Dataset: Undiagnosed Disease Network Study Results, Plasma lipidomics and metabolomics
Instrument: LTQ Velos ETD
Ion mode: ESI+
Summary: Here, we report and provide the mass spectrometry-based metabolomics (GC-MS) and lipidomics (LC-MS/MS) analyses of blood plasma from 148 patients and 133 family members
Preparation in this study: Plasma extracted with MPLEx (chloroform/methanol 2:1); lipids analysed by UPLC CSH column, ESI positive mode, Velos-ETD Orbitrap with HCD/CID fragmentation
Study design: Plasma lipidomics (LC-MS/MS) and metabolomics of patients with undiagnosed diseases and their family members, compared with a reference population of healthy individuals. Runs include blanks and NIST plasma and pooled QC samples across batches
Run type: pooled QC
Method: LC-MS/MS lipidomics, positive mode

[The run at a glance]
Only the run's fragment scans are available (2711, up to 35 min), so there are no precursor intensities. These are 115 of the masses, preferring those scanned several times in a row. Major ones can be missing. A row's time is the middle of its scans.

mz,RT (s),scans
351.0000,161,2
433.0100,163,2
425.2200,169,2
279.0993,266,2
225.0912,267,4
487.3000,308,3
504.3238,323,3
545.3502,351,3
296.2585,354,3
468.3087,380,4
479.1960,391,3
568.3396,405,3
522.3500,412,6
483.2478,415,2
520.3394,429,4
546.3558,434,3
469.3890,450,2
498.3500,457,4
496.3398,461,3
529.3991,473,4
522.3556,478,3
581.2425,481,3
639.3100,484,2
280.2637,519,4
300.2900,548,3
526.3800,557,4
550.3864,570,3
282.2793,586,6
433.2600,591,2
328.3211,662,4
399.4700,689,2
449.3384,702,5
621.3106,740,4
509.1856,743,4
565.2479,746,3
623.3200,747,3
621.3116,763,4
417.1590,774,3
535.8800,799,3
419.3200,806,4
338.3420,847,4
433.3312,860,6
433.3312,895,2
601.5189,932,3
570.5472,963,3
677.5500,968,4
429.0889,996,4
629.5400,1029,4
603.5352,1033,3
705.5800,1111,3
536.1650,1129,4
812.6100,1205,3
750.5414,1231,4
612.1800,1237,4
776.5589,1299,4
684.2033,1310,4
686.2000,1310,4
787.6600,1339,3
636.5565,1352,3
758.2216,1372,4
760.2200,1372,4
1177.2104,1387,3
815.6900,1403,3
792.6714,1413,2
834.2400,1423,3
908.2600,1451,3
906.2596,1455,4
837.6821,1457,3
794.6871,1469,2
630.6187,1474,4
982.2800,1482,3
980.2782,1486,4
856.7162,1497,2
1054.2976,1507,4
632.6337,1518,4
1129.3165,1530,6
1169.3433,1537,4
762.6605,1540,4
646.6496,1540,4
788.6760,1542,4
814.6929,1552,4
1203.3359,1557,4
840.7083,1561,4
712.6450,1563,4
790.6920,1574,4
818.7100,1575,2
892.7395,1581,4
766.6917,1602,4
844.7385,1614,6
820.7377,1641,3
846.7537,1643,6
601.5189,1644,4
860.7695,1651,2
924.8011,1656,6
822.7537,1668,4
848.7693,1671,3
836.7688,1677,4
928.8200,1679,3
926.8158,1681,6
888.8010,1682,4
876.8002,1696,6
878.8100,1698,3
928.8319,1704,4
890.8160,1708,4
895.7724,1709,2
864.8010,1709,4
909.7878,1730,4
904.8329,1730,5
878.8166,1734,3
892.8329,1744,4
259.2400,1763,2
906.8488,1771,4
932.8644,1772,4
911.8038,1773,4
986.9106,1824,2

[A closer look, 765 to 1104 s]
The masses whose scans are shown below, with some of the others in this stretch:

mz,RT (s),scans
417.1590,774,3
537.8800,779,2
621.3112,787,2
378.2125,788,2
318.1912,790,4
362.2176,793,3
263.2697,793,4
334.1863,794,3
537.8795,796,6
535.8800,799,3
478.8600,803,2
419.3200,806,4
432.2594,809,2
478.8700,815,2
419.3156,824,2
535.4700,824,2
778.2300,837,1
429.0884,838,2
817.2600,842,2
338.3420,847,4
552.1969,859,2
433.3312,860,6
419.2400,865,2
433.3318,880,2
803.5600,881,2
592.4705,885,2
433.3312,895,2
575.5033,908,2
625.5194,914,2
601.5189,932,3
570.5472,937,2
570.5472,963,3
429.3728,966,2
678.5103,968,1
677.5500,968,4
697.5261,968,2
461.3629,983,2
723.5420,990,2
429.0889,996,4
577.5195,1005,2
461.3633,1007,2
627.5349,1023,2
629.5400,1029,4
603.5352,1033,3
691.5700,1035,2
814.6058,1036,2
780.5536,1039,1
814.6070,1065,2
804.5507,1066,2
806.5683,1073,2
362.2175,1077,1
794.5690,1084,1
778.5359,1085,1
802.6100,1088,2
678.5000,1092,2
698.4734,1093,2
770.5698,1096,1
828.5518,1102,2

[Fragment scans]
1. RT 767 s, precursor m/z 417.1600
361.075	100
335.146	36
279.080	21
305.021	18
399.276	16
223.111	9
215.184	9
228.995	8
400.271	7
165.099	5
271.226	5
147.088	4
Best ion formula, uncertain: C19H31O6P2+. This scan alone may not settle the call.

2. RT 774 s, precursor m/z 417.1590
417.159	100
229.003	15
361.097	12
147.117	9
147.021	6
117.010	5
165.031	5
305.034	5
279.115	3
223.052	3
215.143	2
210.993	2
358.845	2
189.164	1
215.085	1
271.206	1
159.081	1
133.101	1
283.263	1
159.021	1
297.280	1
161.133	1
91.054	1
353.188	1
C19H31O6P2+; most likely C19H30O6P2 as [M+H]+. No structure assigned. Confidence 0.81.
Peaks:
m/z 91.054 C7H7+
m/z 133.101 C10H13+
m/z 147.021 C5H8O3P+
m/z 147.117 C11H15+
m/z 159.021 C6H8O3P+
m/z 159.081 C11H11O+
m/z 161.133 C12H17+
m/z 189.164 C14H21+
m/z 210.993 C5H9O5P2+
m/z 215.085 C17H11+
m/z 215.143 C15H19O+
m/z 223.052 C11H12O3P+
m/z 229.003 C5H11O6P2+
m/z 279.115 C15H20O3P+
m/z 305.034 C11H15O6P2+
m/z 361.097 C15H23O6P2+
m/z 417.159 C19H31O6P2+ (precursor)
Candidates for C19H30O6P2 [M+H]+, with the chance of each:
CC(C)(C)c1ccc(OP2OCC3(COP(O)OC3)CO2)c(C(C)(C)C)c1 55%
not listed 45%

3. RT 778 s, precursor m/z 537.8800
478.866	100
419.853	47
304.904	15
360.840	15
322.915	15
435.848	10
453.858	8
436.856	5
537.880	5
Likely inorganic or metal-containing ion. Confidence 0.80.

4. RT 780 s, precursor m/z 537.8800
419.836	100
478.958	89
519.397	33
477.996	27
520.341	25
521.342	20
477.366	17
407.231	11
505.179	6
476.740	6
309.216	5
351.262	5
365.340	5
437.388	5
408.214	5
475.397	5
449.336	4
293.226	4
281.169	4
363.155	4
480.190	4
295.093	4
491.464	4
Likely inorganic or metal-containing ion. This scan alone may not settle the call. Confidence 0.78.

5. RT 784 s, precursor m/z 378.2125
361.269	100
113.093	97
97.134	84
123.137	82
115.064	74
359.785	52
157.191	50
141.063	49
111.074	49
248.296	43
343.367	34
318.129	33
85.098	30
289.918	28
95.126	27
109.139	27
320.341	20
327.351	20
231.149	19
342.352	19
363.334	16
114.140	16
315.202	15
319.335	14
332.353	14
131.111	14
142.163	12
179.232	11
Best ion formula, uncertain: C17H32NO8+. This scan alone may not settle the call.

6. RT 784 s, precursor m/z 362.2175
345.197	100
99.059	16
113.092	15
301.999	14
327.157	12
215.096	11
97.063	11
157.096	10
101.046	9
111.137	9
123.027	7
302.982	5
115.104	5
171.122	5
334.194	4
The ion is C17H32NO7+. This scan alone may not settle the call.

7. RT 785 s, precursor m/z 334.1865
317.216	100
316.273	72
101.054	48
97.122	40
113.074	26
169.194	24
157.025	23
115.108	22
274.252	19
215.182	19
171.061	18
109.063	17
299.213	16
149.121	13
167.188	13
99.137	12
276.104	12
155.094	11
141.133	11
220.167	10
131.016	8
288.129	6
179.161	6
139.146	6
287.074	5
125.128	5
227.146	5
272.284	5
Best ion formula, uncertain: C15H28NO7+. This scan alone may not settle the call.

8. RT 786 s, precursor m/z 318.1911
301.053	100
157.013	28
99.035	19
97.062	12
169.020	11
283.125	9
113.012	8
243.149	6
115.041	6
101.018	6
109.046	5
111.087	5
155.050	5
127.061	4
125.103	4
The ion is C15H28NO6+. This scan alone may not settle the call. Some main peaks are unassigned, so the spectrum may be mixed.

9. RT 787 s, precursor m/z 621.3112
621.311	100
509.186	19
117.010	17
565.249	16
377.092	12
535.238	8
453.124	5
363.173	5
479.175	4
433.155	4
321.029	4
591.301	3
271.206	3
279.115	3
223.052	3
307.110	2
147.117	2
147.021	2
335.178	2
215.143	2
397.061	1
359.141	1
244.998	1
C33H51O7P2+; most likely C33H50O7P2 as [M+H]+. No structure assigned. This scan alone may not settle the call. Confidence 0.87.
Peaks:
m/z 147.021 C5H8O3P+
m/z 147.117 C11H15+
m/z 215.143 C15H19O+
m/z 223.052 C11H12O3P+
m/z 244.998 C5H11O7P2+
m/z 271.206 C19H27O+
m/z 279.115 C15H20O3P+
m/z 307.110 C16H20O4P+
m/z 321.029 C11H15O7P2+
m/z 359.141 C20H24O4P+
m/z 363.173 C20H28O4P+
m/z 377.092 C15H23O7P2+
m/z 397.061 C17H19O7P2+
m/z 433.155 C19H31O7P2+
m/z 453.124 C21H27O7P2+
m/z 479.175 C24H33O6P2+
m/z 509.186 C25H35O7P2+
m/z 535.238 C28H41O6P2+
m/z 565.249 C29H43O7P2+
m/z 591.301 C32H49O6P2+
m/z 621.311 C33H51O7P2+ (precursor)
Candidates for C33H50O7P2 [M+H]+, with the chance of each:
CC(C)(C)c1ccc(OP2OCC3(CO2)COP(=O)(Oc2ccc(C(C)(C)C)cc2C(C)(C)C)OC3)c(C(C)(C)C)c1 29%
CC(C)(C)c1ccc(OP2(=O)OCC3(CO2)COP(=O)(c2ccc(C(C)(C)C)cc2C(C)(C)C)OC3)c(C(C)(C)C)c1 (in silico) 3%
not listed 68%

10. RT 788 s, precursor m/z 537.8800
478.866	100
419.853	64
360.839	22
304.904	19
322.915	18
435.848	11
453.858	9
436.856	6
Likely inorganic or metal-containing ion. Confidence 0.80.

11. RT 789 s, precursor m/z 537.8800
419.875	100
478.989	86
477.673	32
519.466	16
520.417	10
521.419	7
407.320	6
Likely inorganic or metal-containing ion. This scan alone may not settle the call. Confidence 0.78.

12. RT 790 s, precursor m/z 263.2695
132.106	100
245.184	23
Best ion formula, uncertain: C14H35N2O2+. This scan alone may not settle the call. Some main peaks are unassigned, so the spectrum may be mixed.

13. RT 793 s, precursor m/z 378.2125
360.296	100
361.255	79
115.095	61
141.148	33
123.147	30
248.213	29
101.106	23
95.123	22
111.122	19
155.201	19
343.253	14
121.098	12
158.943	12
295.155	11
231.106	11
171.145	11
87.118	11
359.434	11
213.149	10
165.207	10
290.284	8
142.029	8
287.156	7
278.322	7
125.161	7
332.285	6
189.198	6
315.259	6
Best ion formula, uncertain: C17H32NO8+. This scan alone may not settle the call.

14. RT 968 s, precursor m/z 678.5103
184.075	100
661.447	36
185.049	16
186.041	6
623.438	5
Level 3: PC 28:0 | C36H72NO8P | [M+H]+.
Peaks:
m/z 184.075 C12H10NO+

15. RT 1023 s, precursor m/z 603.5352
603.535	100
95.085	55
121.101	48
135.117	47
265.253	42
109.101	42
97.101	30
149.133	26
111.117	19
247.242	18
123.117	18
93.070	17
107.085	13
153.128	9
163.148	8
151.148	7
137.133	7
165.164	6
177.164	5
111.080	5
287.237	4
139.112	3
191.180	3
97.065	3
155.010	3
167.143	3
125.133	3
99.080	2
C39H71O4+; most likely C39H72O5 as [M+H-H2O]+. No structure assigned. Confidence 0.96. Class: Glycerolipids.
Peaks:
m/z 93.070 C7H9+
m/z 95.085 C7H11+
m/z 97.065 C6H9O+
m/z 97.101 C7H13+
m/z 99.080 C6H11O+
m/z 107.085 C8H11+
m/z 109.101 C8H13+
m/z 111.080 C7H11O+
m/z 111.117 C8H15+
m/z 121.101 C9H13+
m/z 123.117 C9H15+
m/z 125.133 C9H17+
m/z 135.117 C10H15+
m/z 137.133 C10H17+
m/z 139.112 C9H15O+
m/z 149.133 C11H17+
m/z 151.148 C11H19+
m/z 153.128 C10H17O+
m/z 163.148 C12H19+
m/z 165.164 C12H21+
m/z 167.143 C11H19O+
m/z 177.164 C13H21+
m/z 191.180 C14H23+
m/z 247.242 C18H31+
m/z 265.253 C18H33O+
m/z 287.237 C20H31O+
m/z 603.535 C39H71O4+ (precursor)

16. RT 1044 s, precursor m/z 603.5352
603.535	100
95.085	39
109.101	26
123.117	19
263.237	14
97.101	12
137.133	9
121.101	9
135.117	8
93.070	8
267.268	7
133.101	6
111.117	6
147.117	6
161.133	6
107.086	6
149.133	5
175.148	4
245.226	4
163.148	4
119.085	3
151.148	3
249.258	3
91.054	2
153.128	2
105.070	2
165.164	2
C39H71O4+; most likely C39H72O5 as [M+H-H2O]+. No structure assigned. Confidence 0.92. Class: Glycerolipids.
Peaks:
m/z 91.054 C7H7+
m/z 93.070 C7H9+
m/z 95.085 C7H11+
m/z 97.101 C7H13+
m/z 105.070 C8H9+
m/z 107.086 C8H11+
m/z 109.101 C8H13+
m/z 111.117 C8H15+
m/z 119.085 C9H11+
m/z 121.101 C9H13+
m/z 123.117 C9H15+
m/z 133.101 C10H13+
m/z 135.117 C10H15+
m/z 137.133 C10H17+
m/z 147.117 C11H15+
m/z 149.133 C11H17+
m/z 151.148 C11H19+
m/z 153.128 C10H17O+
m/z 161.133 C12H17+
m/z 163.148 C12H19+
m/z 165.164 C12H21+
m/z 175.148 C13H19+
m/z 245.226 C18H29+
m/z 249.258 C18H33+
m/z 263.237 C18H31O+
m/z 267.268 C18H35O+
m/z 603.535 C39H71O4+ (precursor)

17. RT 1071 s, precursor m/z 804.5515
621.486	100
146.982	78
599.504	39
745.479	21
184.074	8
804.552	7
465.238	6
C44H80NNaO8P+; most likely C44H80NO8P as [M+Na]+. No structure assigned. Confidence 0.94. Class: Glycerophospholipids.
Peaks:
m/z 146.982 C2H5NaO4P+
m/z 465.238 C23H39NaO6P+
m/z 745.479 C41H71NaO8P+
m/z 804.552 C44H80NNaO8P+ (precursor)

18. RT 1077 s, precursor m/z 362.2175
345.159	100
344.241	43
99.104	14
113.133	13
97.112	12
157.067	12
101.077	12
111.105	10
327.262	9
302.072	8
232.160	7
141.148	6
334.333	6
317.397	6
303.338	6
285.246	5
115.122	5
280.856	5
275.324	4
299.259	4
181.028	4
The ion is C17H32NO7+. This scan alone may not settle the call.

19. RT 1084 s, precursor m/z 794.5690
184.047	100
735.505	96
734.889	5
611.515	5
Best ion formula, uncertain: C45H81NO8P+. This scan alone may not settle the call.

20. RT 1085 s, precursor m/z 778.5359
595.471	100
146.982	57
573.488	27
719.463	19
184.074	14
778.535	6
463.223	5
Best ion formula, uncertain: C42H78NNaO8P+. Confidence 0.51. Class: Glycerophospholipids.
Peaks:
m/z 146.982 C2H5NaO4P+
m/z 463.223 C23H37NaO6P+
m/z 719.463 C39H69NaO8P+
m/z 778.535 C42H78NNaO8P+ (precursor)

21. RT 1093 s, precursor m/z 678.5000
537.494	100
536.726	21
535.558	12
Best ion formula, uncertain: C44H69ClNO2+. This scan alone may not settle the call.

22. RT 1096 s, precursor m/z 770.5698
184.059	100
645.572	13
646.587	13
Best ion formula, uncertain: C43H81NO8P+. This scan alone may not settle the call.

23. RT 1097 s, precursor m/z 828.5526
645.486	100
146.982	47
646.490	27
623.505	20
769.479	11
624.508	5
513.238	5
C46H80NNaO8P+; most likely C46H80NO8P as [M+Na]+. No structure assigned. Confidence 0.96. Class: Glycerophospholipids.
Peaks:
m/z 146.982 C2H5NaO4P+
m/z 513.238 C27H39NaO6P+
m/z 769.479 C43H71NaO8P+

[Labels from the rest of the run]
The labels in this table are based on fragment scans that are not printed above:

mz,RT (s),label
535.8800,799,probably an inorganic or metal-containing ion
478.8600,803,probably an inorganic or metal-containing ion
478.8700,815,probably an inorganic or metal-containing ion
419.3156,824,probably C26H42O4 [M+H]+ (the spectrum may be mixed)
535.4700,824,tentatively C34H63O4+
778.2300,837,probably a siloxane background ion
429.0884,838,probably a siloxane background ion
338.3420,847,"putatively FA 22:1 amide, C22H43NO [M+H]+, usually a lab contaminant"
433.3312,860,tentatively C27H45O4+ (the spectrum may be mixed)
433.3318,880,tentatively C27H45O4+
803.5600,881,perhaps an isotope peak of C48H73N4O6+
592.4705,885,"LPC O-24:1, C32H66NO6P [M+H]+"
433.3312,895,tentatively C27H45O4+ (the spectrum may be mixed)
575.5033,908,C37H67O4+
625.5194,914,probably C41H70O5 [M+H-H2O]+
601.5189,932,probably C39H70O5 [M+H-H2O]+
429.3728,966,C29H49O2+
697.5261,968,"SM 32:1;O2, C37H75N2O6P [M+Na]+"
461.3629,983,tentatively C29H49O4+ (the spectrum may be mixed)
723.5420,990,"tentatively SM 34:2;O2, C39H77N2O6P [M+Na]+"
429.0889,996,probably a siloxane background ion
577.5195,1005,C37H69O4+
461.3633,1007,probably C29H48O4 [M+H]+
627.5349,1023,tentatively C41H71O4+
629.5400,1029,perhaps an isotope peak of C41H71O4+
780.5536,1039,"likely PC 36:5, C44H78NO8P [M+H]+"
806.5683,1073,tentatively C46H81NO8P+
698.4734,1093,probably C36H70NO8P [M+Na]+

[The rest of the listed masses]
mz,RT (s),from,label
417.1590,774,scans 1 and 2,probably C19H30O6P2 [M+H]+
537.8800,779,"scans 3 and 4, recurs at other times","probably an inorganic or metal-containing ion (perhaps background, or a peak's tail)"
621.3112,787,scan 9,probably C33H50O7P2 [M+H]+
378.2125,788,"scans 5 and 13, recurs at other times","tentatively C17H32NO8+ (perhaps background, or a peak's tail)"
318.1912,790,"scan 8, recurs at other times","probably C15H28NO6+ (the spectrum may be mixed) (perhaps background, or a peak's tail)"
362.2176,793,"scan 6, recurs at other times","probably C17H32NO7+ (perhaps background, or a peak's tail)"
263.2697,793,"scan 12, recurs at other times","tentatively C14H35N2O2+ (the spectrum may be mixed) (perhaps background, or a peak's tail)"
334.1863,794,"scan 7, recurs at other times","tentatively C15H28NO7+ (perhaps background, or a peak's tail)"
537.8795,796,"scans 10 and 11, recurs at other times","probably an inorganic or metal-containing ion (perhaps background, or a peak's tail)"
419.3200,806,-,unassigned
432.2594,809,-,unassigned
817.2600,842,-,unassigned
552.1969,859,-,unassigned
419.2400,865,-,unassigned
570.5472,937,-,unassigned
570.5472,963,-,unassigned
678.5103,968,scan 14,"PC 28:0, C36H72NO8P [M+H]+"
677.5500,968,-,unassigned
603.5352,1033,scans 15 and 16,probably C39H72O5 [M+H-H2O]+
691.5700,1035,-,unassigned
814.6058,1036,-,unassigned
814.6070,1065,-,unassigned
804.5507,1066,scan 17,probably C44H80NO8P [M+Na]+
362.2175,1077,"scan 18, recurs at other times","probably C17H32NO7+ (perhaps background, or a peak's tail)"
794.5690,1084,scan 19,tentatively C45H81NO8P+
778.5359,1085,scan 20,tentatively C42H78NNaO8P+
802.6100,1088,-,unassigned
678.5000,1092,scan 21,tentatively C44H69ClNO2+
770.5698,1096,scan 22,tentatively C43H81NO8P+
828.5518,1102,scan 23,probably C46H80NO8P [M+Na]+